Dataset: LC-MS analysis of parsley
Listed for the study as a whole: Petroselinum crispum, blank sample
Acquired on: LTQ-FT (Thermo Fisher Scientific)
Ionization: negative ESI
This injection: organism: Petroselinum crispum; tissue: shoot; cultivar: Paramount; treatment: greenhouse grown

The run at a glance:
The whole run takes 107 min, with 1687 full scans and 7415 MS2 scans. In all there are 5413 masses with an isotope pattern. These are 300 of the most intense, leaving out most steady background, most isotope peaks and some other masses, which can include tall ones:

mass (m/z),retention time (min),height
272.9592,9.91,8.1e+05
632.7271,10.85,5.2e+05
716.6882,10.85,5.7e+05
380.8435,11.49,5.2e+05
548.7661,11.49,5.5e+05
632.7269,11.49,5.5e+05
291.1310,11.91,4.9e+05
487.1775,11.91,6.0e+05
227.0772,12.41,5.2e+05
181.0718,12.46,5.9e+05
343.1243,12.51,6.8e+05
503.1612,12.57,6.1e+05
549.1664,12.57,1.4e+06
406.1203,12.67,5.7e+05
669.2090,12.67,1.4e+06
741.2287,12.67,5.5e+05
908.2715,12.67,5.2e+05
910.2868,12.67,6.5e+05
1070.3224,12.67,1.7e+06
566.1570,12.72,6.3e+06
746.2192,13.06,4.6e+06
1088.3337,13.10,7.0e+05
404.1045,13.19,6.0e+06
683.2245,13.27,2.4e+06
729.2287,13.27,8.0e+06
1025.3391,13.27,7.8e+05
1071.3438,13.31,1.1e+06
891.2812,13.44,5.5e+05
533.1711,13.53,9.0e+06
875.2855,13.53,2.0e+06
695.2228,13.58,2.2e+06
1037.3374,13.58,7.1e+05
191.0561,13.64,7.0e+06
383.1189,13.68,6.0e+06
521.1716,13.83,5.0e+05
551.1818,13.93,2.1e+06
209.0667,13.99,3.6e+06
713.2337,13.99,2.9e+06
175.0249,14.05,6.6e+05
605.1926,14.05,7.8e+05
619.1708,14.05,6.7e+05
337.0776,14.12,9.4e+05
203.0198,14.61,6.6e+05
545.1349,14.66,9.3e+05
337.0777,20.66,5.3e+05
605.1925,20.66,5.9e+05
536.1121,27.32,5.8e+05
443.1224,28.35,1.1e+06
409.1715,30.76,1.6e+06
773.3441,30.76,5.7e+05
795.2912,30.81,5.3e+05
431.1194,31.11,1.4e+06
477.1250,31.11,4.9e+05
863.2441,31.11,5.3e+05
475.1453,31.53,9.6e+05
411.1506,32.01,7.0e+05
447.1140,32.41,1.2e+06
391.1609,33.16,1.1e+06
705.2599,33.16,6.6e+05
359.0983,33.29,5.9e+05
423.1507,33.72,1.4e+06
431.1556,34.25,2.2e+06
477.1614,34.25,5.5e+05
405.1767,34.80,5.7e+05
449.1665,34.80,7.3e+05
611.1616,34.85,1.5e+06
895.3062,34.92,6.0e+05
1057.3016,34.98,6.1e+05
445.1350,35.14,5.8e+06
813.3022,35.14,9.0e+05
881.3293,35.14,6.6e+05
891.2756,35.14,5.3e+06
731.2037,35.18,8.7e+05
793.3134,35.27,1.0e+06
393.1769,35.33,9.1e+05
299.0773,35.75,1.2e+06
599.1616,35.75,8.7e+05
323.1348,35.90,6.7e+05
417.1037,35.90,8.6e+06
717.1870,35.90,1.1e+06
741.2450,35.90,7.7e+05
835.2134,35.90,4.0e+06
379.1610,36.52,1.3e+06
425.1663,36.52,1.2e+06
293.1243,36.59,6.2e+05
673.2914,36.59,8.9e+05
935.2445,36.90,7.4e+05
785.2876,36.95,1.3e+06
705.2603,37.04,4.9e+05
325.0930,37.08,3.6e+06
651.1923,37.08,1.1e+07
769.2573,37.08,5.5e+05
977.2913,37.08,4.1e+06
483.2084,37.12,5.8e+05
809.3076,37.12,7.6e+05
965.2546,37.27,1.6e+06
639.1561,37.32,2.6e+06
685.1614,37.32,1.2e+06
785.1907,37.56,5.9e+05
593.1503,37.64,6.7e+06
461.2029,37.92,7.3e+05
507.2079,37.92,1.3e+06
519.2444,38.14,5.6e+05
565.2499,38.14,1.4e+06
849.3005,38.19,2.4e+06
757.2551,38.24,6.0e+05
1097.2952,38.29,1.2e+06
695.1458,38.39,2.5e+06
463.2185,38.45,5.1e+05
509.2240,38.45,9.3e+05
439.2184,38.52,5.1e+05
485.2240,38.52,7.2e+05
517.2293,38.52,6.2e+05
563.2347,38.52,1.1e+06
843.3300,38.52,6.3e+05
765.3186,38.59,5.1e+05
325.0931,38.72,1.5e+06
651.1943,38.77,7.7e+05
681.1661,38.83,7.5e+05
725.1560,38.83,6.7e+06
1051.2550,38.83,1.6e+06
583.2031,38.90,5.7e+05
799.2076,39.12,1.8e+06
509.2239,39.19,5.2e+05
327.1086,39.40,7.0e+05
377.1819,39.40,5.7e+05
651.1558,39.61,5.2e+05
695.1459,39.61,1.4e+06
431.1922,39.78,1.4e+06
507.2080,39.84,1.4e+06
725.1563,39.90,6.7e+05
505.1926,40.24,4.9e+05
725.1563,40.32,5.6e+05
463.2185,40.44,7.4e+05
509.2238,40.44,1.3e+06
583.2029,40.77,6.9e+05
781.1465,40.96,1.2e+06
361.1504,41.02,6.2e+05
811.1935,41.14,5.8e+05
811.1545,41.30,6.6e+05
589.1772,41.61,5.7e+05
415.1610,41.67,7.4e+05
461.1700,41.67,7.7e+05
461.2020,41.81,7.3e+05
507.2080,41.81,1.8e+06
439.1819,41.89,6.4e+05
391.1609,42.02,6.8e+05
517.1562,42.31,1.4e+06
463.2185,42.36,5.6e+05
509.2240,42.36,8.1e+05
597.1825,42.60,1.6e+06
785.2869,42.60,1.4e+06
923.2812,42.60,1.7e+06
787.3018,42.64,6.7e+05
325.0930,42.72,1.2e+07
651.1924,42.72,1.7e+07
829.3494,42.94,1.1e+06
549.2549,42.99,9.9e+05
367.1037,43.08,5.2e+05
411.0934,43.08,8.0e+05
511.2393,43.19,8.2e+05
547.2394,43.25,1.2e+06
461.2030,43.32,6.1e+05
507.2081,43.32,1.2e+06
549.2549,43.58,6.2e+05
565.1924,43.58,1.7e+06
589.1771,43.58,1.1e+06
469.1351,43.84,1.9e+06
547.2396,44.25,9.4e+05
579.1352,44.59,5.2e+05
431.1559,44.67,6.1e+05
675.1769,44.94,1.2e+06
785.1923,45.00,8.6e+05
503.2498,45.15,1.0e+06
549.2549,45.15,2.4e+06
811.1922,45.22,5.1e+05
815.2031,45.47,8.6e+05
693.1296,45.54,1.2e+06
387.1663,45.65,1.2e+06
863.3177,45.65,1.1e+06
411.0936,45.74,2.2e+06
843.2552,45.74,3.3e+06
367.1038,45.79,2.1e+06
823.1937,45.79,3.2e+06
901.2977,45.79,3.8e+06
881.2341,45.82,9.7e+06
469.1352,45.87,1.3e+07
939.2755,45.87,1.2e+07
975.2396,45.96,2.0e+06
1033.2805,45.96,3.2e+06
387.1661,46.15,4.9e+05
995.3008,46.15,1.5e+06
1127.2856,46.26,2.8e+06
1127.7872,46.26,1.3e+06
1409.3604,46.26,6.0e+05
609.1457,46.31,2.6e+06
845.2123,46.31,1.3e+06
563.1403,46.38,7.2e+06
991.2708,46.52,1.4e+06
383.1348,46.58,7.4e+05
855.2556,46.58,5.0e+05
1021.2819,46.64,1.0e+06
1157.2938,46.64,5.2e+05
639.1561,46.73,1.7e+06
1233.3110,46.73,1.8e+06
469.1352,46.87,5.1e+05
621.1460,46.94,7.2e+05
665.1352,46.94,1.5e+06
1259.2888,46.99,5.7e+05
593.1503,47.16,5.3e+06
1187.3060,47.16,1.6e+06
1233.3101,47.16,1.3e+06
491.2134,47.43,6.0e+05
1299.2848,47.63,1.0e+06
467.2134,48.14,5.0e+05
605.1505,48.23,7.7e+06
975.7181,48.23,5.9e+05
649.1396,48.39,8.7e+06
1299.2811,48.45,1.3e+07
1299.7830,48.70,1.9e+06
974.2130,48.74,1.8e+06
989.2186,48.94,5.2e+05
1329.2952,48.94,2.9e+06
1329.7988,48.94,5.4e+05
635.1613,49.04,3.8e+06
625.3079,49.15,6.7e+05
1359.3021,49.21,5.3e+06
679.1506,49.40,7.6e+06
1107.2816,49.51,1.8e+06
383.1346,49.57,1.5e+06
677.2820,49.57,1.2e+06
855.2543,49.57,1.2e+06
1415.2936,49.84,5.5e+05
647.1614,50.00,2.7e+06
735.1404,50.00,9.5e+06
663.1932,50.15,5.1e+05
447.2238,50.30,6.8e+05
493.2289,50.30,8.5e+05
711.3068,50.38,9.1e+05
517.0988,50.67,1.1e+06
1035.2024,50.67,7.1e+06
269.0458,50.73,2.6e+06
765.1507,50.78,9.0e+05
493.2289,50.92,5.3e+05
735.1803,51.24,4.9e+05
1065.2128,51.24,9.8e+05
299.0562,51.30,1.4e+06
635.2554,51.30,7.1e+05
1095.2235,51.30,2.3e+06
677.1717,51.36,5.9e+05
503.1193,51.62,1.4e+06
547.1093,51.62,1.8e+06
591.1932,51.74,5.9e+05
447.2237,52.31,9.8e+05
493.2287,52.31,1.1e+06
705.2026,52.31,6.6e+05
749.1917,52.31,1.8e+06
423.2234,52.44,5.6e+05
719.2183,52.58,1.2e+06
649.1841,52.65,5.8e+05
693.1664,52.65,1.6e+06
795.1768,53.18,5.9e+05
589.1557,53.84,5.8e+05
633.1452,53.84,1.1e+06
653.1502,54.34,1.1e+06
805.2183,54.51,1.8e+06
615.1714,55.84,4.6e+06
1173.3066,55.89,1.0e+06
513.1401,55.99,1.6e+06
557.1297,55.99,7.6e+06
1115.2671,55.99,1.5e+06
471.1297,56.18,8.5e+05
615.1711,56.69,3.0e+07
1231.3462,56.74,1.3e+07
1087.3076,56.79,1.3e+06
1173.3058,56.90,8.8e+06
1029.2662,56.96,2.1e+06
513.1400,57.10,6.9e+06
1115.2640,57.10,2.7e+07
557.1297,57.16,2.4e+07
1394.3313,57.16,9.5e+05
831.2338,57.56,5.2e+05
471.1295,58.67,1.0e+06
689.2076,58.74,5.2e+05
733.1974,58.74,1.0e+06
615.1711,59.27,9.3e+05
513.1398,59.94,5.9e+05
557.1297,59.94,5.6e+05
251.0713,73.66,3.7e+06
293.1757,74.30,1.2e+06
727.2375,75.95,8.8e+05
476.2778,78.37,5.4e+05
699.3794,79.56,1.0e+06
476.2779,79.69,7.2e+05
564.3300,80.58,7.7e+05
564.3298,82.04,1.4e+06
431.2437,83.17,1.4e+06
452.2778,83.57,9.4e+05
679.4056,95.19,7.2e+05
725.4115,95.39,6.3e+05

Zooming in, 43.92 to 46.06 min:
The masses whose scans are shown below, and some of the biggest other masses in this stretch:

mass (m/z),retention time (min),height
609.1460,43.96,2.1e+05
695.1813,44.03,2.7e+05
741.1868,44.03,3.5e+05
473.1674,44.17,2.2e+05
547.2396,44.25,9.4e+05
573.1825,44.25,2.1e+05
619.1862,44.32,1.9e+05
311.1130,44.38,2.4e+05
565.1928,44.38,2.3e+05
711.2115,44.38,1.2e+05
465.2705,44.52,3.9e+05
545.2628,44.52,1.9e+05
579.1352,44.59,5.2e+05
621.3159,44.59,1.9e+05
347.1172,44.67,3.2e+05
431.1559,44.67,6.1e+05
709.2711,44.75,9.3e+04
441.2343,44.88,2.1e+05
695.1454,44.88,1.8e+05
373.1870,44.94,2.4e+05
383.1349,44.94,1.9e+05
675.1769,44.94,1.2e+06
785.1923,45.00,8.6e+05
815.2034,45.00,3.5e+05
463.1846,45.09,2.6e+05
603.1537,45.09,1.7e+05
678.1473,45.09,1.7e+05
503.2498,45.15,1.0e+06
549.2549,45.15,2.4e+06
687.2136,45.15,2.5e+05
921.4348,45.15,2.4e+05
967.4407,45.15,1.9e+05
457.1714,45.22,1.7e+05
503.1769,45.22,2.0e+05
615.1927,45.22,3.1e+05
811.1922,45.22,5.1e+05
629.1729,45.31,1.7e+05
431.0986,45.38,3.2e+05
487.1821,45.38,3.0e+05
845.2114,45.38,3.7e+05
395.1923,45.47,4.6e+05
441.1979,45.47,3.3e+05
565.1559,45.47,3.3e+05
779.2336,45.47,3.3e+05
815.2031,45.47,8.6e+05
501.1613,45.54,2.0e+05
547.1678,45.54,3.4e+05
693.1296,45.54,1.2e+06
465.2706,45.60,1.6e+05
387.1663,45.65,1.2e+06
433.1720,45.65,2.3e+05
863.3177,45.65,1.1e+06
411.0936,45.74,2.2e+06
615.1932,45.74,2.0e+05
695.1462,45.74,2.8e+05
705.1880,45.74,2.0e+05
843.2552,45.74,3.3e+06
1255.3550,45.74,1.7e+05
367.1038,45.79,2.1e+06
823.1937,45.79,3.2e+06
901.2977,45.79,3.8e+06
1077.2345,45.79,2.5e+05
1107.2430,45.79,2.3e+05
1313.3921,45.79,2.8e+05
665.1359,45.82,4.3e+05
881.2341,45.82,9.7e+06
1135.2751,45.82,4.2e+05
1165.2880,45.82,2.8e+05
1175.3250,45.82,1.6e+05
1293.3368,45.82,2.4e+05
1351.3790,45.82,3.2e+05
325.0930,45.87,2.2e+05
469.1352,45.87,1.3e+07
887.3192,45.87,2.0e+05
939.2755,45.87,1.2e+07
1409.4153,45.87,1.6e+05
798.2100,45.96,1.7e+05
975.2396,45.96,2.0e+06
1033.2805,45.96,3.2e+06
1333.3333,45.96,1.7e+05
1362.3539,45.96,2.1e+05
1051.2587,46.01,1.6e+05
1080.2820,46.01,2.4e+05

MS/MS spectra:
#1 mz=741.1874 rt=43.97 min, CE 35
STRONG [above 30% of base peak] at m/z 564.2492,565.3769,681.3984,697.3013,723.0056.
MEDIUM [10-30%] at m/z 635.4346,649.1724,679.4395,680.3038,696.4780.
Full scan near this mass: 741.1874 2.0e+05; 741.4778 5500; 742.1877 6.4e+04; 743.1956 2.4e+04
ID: Tentative composition C32H37O20-. Some main peaks are unassigned, so the spectrum may be mixed.

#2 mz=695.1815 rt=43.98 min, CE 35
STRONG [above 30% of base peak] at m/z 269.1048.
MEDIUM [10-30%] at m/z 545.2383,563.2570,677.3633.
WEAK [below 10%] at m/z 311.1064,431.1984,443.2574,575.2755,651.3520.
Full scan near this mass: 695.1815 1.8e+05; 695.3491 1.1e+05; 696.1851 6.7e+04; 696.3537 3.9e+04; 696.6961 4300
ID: Tentative composition C31H35O18-. Another ion of the same compound would help confirm this.

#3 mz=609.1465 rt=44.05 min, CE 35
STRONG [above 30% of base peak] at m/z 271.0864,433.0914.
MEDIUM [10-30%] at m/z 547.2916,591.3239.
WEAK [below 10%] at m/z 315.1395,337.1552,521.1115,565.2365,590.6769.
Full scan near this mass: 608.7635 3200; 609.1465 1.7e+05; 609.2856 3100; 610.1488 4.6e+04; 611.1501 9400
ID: The ion is C27H29O16-. Some main peaks are unassigned, so the spectrum may be mixed.

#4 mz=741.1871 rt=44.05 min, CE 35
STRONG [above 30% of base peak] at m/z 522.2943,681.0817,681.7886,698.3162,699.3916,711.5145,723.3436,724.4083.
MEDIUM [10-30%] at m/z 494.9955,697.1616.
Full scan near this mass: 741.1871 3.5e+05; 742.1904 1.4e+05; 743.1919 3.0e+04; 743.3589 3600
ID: Tentative composition C32H37O20-. This scan alone may not settle the call. Some main peaks are unassigned, so the spectrum may be mixed.

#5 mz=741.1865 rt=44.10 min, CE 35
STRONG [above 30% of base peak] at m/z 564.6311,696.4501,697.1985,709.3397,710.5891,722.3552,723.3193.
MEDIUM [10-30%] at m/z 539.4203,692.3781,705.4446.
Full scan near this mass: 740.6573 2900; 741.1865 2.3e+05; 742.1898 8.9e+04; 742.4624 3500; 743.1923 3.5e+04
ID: Tentative composition C32H37O20-. This scan alone may not settle the call. Some main peaks are unassigned, so the spectrum may be mixed.

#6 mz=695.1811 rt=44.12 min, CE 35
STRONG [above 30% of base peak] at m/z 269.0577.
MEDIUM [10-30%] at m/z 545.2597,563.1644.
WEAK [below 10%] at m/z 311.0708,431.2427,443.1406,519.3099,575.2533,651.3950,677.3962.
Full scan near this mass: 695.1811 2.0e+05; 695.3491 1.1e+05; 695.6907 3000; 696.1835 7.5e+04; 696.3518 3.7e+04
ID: Tentative composition C31H35O18-. Another ion of the same compound would help confirm this. Some main peaks are unassigned, so the spectrum may be mixed.

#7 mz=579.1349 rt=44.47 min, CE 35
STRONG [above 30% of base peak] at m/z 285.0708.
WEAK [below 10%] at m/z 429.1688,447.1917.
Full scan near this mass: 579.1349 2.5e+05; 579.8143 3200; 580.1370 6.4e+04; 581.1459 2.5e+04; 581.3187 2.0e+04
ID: Tentative composition C26H27O15-.

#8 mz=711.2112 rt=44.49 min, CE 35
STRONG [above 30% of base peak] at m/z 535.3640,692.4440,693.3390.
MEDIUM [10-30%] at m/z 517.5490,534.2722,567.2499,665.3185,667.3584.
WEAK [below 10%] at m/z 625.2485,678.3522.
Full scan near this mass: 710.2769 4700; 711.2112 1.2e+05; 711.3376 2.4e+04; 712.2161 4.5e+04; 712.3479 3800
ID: Tentative composition C32H39O18-. This scan alone may not settle the call. Some main peaks are unassigned, so the spectrum may be mixed.

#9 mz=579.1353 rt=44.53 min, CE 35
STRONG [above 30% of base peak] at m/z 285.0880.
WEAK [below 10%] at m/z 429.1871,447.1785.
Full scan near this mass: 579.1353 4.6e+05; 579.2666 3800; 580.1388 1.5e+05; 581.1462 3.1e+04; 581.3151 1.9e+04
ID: Tentative composition C26H27O15-. This scan alone may not settle the call. Some main peaks are unassigned, so the spectrum may be mixed.

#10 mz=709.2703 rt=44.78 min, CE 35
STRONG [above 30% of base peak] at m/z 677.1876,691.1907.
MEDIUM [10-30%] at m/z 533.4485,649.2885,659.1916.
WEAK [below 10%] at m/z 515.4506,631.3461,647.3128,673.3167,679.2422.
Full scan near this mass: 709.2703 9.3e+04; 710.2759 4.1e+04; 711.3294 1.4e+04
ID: Tentative composition C34H45O16-. Some main peaks are unassigned, so the spectrum may be mixed.

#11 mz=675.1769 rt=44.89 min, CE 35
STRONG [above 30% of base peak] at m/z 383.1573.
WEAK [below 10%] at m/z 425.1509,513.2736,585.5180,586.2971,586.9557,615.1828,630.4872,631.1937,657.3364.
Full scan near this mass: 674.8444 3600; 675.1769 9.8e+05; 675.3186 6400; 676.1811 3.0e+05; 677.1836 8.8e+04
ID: Candidate ion formulas, none certain: C22H36N4O18P- 0.09.

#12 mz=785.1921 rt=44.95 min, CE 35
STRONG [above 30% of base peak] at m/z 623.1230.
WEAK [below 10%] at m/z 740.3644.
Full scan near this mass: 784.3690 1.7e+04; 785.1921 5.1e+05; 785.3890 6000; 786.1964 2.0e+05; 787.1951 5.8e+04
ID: Tentative composition C37H37O19-. This scan alone may not settle the call.
Fragment ions:
  623.1230: C27H27O17-

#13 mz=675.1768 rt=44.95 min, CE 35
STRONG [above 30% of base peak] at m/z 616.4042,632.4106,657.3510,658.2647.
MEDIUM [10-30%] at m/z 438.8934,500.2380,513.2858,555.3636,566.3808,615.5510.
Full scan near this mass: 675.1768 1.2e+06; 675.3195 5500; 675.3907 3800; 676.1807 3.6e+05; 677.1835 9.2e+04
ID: Tentative composition C28H35O19-. Some main peaks are unassigned, so the spectrum may be mixed.

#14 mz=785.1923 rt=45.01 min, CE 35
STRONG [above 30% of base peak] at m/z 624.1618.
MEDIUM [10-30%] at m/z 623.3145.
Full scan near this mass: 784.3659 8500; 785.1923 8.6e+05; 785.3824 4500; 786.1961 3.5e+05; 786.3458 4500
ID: Tentative composition C37H37O19-.
Possible structures for C37H38O19 [M-H]- (probability):
  COc1cc(-c2cc(=O)c3c(O)cc(OC4OC(CO)C(O)C(O)C4OC4OC(CO)C(O)C(O)C4OC(=O)C=Cc4ccc(O)c(O)c4)cc3o2)ccc1O: 18%
  Cc1cc(-c2oc3cc(O)cc(O)c3c(=O)c2OC2OC(C)C(O)C(O)C2OC2OC(COC(=O)C=Cc3ccc(O)c(O)c3)C(O)C(O)C2O)cc(O)c1O: 4%
  COc1cc(C=CC(=O)OC2C(Oc3c(-c4ccc(O)cc4)oc4cc(O)cc(O)c4c3=O)OC(CO)C(O)C2OC2OC(CO)C(O)C(O)C2O)ccc1O: 3%
  none of these: 75%
Fragment ions:
  624.1618: C35H28O11-•

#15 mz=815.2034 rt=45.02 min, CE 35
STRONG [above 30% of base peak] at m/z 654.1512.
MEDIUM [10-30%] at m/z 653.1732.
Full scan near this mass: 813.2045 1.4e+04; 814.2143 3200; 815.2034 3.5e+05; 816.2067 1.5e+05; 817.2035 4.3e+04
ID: Tentative composition C38H39O20-. This scan alone may not settle the call. Some main peaks are unassigned, so the spectrum may be mixed.

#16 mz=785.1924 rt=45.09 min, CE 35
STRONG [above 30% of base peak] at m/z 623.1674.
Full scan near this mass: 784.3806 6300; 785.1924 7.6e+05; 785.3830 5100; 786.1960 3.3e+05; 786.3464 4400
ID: The ion is C37H37O19-. This scan alone may not settle the call.

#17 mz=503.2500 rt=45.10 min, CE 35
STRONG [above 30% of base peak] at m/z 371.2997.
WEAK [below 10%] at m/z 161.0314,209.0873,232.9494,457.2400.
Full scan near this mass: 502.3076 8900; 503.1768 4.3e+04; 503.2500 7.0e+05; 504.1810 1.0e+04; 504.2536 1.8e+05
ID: Tentative composition C24H39O11-. Another ion of the same compound would help confirm this. Some main peaks are unassigned, so the spectrum may be mixed.

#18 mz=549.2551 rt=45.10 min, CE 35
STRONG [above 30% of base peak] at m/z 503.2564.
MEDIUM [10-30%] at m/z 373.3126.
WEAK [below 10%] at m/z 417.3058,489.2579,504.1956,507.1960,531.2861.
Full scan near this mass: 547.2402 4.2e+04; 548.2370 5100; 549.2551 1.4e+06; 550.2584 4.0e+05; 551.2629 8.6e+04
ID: Tentative composition C25H41O13-.

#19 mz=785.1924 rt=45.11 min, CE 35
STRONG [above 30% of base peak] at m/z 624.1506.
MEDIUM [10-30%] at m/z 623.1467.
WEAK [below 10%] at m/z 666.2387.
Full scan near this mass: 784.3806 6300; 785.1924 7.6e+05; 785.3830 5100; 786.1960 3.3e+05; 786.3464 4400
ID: The ion is C37H37O19-.
Fragment ions:
  624.1506: C31H28O14-•

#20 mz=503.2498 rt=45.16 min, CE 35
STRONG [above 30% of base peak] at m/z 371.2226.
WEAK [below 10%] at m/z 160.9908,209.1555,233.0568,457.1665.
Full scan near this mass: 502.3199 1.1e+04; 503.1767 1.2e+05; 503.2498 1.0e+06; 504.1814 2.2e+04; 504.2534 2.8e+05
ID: Tentative composition C24H39O11-. Another ion of the same compound would help confirm this.
Fragment ions:
  371.2226: C23H31O4-

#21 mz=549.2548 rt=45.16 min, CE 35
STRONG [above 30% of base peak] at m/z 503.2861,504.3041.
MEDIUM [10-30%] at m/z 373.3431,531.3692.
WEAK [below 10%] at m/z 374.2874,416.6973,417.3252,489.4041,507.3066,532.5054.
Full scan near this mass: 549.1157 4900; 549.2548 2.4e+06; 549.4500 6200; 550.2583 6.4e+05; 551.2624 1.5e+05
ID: Tentative composition C25H41O13-. This scan alone may not settle the call. Some main peaks are unassigned, so the spectrum may be mixed.

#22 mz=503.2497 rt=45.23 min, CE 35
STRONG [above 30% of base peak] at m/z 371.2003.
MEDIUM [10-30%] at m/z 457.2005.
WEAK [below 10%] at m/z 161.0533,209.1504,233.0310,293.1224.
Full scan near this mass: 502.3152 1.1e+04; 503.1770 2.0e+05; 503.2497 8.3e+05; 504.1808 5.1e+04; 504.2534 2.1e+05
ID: Tentative composition C24H39O11-. Another ion of the same compound would help confirm this. Some main peaks are unassigned, so the spectrum may be mixed.

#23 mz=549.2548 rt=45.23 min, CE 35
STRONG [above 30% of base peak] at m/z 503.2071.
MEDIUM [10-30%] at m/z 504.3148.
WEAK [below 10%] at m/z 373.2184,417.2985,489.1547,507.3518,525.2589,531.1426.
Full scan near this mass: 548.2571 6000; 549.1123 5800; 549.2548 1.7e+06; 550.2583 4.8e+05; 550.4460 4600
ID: Tentative composition C25H41O13-. This scan alone may not settle the call. Some main peaks are unassigned, so the spectrum may be mixed.

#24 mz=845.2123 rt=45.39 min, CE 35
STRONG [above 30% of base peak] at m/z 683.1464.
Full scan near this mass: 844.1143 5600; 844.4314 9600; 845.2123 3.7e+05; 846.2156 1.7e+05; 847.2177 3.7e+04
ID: The ion is C39H41O21-. This scan alone may not settle the call.
Fragment ions:
  683.1464: C29H31O19-

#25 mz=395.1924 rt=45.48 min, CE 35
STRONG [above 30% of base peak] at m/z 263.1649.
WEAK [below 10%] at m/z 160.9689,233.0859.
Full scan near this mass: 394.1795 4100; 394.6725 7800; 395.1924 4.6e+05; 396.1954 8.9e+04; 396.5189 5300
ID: Tentative composition C17H31O10-. Another ion of the same compound would help confirm this.
Fragment ions:
  263.1649: C16H23O3-

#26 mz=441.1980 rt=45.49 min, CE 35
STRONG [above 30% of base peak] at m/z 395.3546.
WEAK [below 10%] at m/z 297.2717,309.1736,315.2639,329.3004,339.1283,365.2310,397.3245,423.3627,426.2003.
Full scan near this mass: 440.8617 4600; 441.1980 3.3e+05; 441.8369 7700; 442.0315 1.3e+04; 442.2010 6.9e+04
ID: Tentative composition C18H33O12-. This scan alone may not settle the call. Some main peaks are unassigned, so the spectrum may be mixed.

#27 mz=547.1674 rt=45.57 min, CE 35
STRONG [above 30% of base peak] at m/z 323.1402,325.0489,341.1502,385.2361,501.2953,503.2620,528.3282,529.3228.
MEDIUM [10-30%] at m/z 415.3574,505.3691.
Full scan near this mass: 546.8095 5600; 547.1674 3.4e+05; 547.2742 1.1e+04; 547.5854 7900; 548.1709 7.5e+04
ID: Tentative composition C23H31O15-. This scan alone may not settle the call. Some main peaks are unassigned, so the spectrum may be mixed.

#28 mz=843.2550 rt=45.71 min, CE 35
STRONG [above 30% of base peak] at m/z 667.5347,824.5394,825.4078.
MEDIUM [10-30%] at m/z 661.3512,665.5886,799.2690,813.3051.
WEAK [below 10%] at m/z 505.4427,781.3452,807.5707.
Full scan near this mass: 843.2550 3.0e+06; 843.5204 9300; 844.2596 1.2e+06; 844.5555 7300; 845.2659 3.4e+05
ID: Tentative composition C37H47O22-. Some main peaks are unassigned, so the spectrum may be mixed.

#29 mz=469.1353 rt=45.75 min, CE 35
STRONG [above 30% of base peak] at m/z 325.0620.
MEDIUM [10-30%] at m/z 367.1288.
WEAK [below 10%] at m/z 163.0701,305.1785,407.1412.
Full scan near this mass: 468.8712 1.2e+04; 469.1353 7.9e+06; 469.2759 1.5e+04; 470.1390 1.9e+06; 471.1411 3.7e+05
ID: The ion is C21H25O12-. This scan alone may not settle the call. Some main peaks are unassigned, so the spectrum may be mixed.

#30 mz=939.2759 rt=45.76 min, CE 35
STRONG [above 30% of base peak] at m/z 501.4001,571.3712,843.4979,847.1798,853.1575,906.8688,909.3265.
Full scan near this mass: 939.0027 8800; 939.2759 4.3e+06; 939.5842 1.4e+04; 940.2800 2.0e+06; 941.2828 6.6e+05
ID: Tentative composition C42H51O24-. This scan alone may not settle the call. Some main peaks are unassigned, so the spectrum may be mixed.

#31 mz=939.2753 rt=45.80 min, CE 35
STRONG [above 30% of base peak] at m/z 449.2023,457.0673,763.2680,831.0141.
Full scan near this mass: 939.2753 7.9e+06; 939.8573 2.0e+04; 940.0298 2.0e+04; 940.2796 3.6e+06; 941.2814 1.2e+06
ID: Tentative composition C42H51O24-. This scan alone may not settle the call.

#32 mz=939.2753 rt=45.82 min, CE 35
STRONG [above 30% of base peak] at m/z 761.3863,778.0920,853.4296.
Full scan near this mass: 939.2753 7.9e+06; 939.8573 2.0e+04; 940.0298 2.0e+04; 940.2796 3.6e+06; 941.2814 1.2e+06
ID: Tentative composition C42H51O24-. This scan alone may not settle the call. Some main peaks are unassigned, so the spectrum may be mixed.

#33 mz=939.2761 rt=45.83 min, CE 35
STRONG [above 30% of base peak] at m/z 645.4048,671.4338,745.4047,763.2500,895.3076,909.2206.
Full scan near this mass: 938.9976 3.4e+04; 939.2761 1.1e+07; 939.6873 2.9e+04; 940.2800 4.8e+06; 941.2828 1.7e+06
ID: Tentative composition C42H51O24-. This scan alone may not settle the call. Some main peaks are unassigned, so the spectrum may be mixed.

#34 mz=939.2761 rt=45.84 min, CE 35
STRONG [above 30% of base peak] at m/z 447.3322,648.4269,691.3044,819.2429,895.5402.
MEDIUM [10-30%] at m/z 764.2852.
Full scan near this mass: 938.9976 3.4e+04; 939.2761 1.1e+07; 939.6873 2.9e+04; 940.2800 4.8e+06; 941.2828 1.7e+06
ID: Tentative composition C42H51O24-. This scan alone may not settle the call. Some main peaks are unassigned, so the spectrum may be mixed.

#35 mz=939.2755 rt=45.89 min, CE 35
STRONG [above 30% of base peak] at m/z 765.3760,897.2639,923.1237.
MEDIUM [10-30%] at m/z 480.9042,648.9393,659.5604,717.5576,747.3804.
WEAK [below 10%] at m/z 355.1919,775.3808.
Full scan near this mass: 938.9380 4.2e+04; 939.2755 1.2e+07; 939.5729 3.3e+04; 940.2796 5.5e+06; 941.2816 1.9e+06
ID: Tentative composition C42H51O24-. This scan alone may not settle the call. Some main peaks are unassigned, so the spectrum may be mixed.

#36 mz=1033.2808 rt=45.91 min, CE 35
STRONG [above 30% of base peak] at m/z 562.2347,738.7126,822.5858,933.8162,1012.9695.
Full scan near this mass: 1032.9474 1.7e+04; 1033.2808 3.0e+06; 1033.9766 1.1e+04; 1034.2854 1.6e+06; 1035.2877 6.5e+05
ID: Tentative composition C47H53O26-. This scan alone may not settle the call. Some main peaks are unassigned, so the spectrum may be mixed.

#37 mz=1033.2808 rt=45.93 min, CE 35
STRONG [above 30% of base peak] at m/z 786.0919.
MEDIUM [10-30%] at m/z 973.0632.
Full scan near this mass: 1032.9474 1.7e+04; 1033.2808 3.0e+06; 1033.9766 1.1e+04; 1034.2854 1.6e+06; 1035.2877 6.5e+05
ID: Tentative composition C47H53O26-. This scan alone may not settle the call.
Fragment ions:
  786.0919: C34H26O22-•

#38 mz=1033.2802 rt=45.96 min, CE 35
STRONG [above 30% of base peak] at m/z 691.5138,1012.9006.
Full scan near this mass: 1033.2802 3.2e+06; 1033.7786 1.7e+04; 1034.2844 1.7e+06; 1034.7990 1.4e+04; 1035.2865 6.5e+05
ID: Tentative composition C47H53O26-. This scan alone may not settle the call. Some main peaks are unassigned, so the spectrum may be mixed.

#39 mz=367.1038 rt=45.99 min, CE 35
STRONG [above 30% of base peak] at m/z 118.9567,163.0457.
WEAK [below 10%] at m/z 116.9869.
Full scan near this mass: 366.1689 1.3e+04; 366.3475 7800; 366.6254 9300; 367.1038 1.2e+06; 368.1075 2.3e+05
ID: Tentative composition C17H19O9-. Some main peaks are unassigned, so the spectrum may be mixed.

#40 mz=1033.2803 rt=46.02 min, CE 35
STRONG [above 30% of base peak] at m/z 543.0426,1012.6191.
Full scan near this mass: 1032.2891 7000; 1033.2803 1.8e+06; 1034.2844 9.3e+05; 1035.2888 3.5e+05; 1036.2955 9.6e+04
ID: Tentative composition C47H53O26-. This scan alone may not settle the call. Some main peaks are unassigned, so the spectrum may be mixed.

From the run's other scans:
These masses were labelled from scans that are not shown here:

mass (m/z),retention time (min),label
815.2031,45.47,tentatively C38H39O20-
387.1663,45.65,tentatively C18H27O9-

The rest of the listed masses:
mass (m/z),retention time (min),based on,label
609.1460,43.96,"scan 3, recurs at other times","probably C27H29O16- (the spectrum may be mixed) (perhaps background, or a peak's tail)"
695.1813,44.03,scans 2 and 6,tentatively C31H35O18-
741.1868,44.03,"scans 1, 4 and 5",tentatively C32H37O20- (the spectrum may be mixed)
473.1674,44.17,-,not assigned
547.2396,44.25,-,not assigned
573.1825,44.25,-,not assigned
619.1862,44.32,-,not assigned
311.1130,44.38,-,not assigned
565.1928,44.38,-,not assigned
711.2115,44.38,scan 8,tentatively C32H39O18- (the spectrum may be mixed)
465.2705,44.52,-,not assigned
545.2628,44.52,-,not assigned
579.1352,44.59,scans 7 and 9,tentatively C26H27O15-
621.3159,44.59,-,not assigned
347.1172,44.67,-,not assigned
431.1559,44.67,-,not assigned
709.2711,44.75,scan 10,tentatively C34H45O16- (the spectrum may be mixed)
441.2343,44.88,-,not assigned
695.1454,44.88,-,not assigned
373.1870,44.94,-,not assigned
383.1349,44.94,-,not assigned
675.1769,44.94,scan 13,tentatively C28H35O19- (the spectrum may be mixed)
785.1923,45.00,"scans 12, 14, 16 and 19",tentatively C37H37O19-
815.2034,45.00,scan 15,tentatively C38H39O20- (the spectrum may be mixed)
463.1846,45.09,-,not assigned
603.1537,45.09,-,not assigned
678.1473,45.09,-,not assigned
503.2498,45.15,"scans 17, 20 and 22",tentatively C24H39O11- (the spectrum may be mixed)
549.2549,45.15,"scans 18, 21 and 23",tentatively C25H41O13-
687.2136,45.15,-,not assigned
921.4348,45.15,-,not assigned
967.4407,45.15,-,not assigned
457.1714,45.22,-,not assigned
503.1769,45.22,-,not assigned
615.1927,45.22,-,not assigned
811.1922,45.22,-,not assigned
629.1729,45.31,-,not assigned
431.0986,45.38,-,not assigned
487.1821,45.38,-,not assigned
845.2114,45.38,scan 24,probably C39H41O21-
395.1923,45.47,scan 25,tentatively C17H31O10-
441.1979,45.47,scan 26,tentatively C18H33O12- (the spectrum may be mixed)
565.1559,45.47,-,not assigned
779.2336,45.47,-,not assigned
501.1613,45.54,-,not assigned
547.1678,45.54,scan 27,tentatively C23H31O15- (the spectrum may be mixed)
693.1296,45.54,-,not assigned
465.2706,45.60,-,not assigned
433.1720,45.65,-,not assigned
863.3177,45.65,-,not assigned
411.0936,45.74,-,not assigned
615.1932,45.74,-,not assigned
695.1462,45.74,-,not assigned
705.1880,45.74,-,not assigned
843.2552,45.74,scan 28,tentatively C37H47O22- (the spectrum may be mixed)
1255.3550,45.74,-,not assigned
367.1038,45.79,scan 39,tentatively C17H19O9- (the spectrum may be mixed)
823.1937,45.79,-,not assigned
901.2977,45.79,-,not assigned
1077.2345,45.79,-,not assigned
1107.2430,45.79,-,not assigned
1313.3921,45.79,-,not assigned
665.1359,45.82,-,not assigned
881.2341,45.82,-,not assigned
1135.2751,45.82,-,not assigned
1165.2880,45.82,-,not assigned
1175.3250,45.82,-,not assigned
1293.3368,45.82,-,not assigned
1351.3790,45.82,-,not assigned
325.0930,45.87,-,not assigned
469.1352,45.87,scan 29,probably C21H25O12- (the spectrum may be mixed)
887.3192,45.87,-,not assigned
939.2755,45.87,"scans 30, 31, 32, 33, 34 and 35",tentatively C42H51O24- (the spectrum may be mixed)
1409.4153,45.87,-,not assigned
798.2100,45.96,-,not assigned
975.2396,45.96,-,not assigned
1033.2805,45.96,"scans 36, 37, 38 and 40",tentatively C47H53O26- (the spectrum may be mixed)
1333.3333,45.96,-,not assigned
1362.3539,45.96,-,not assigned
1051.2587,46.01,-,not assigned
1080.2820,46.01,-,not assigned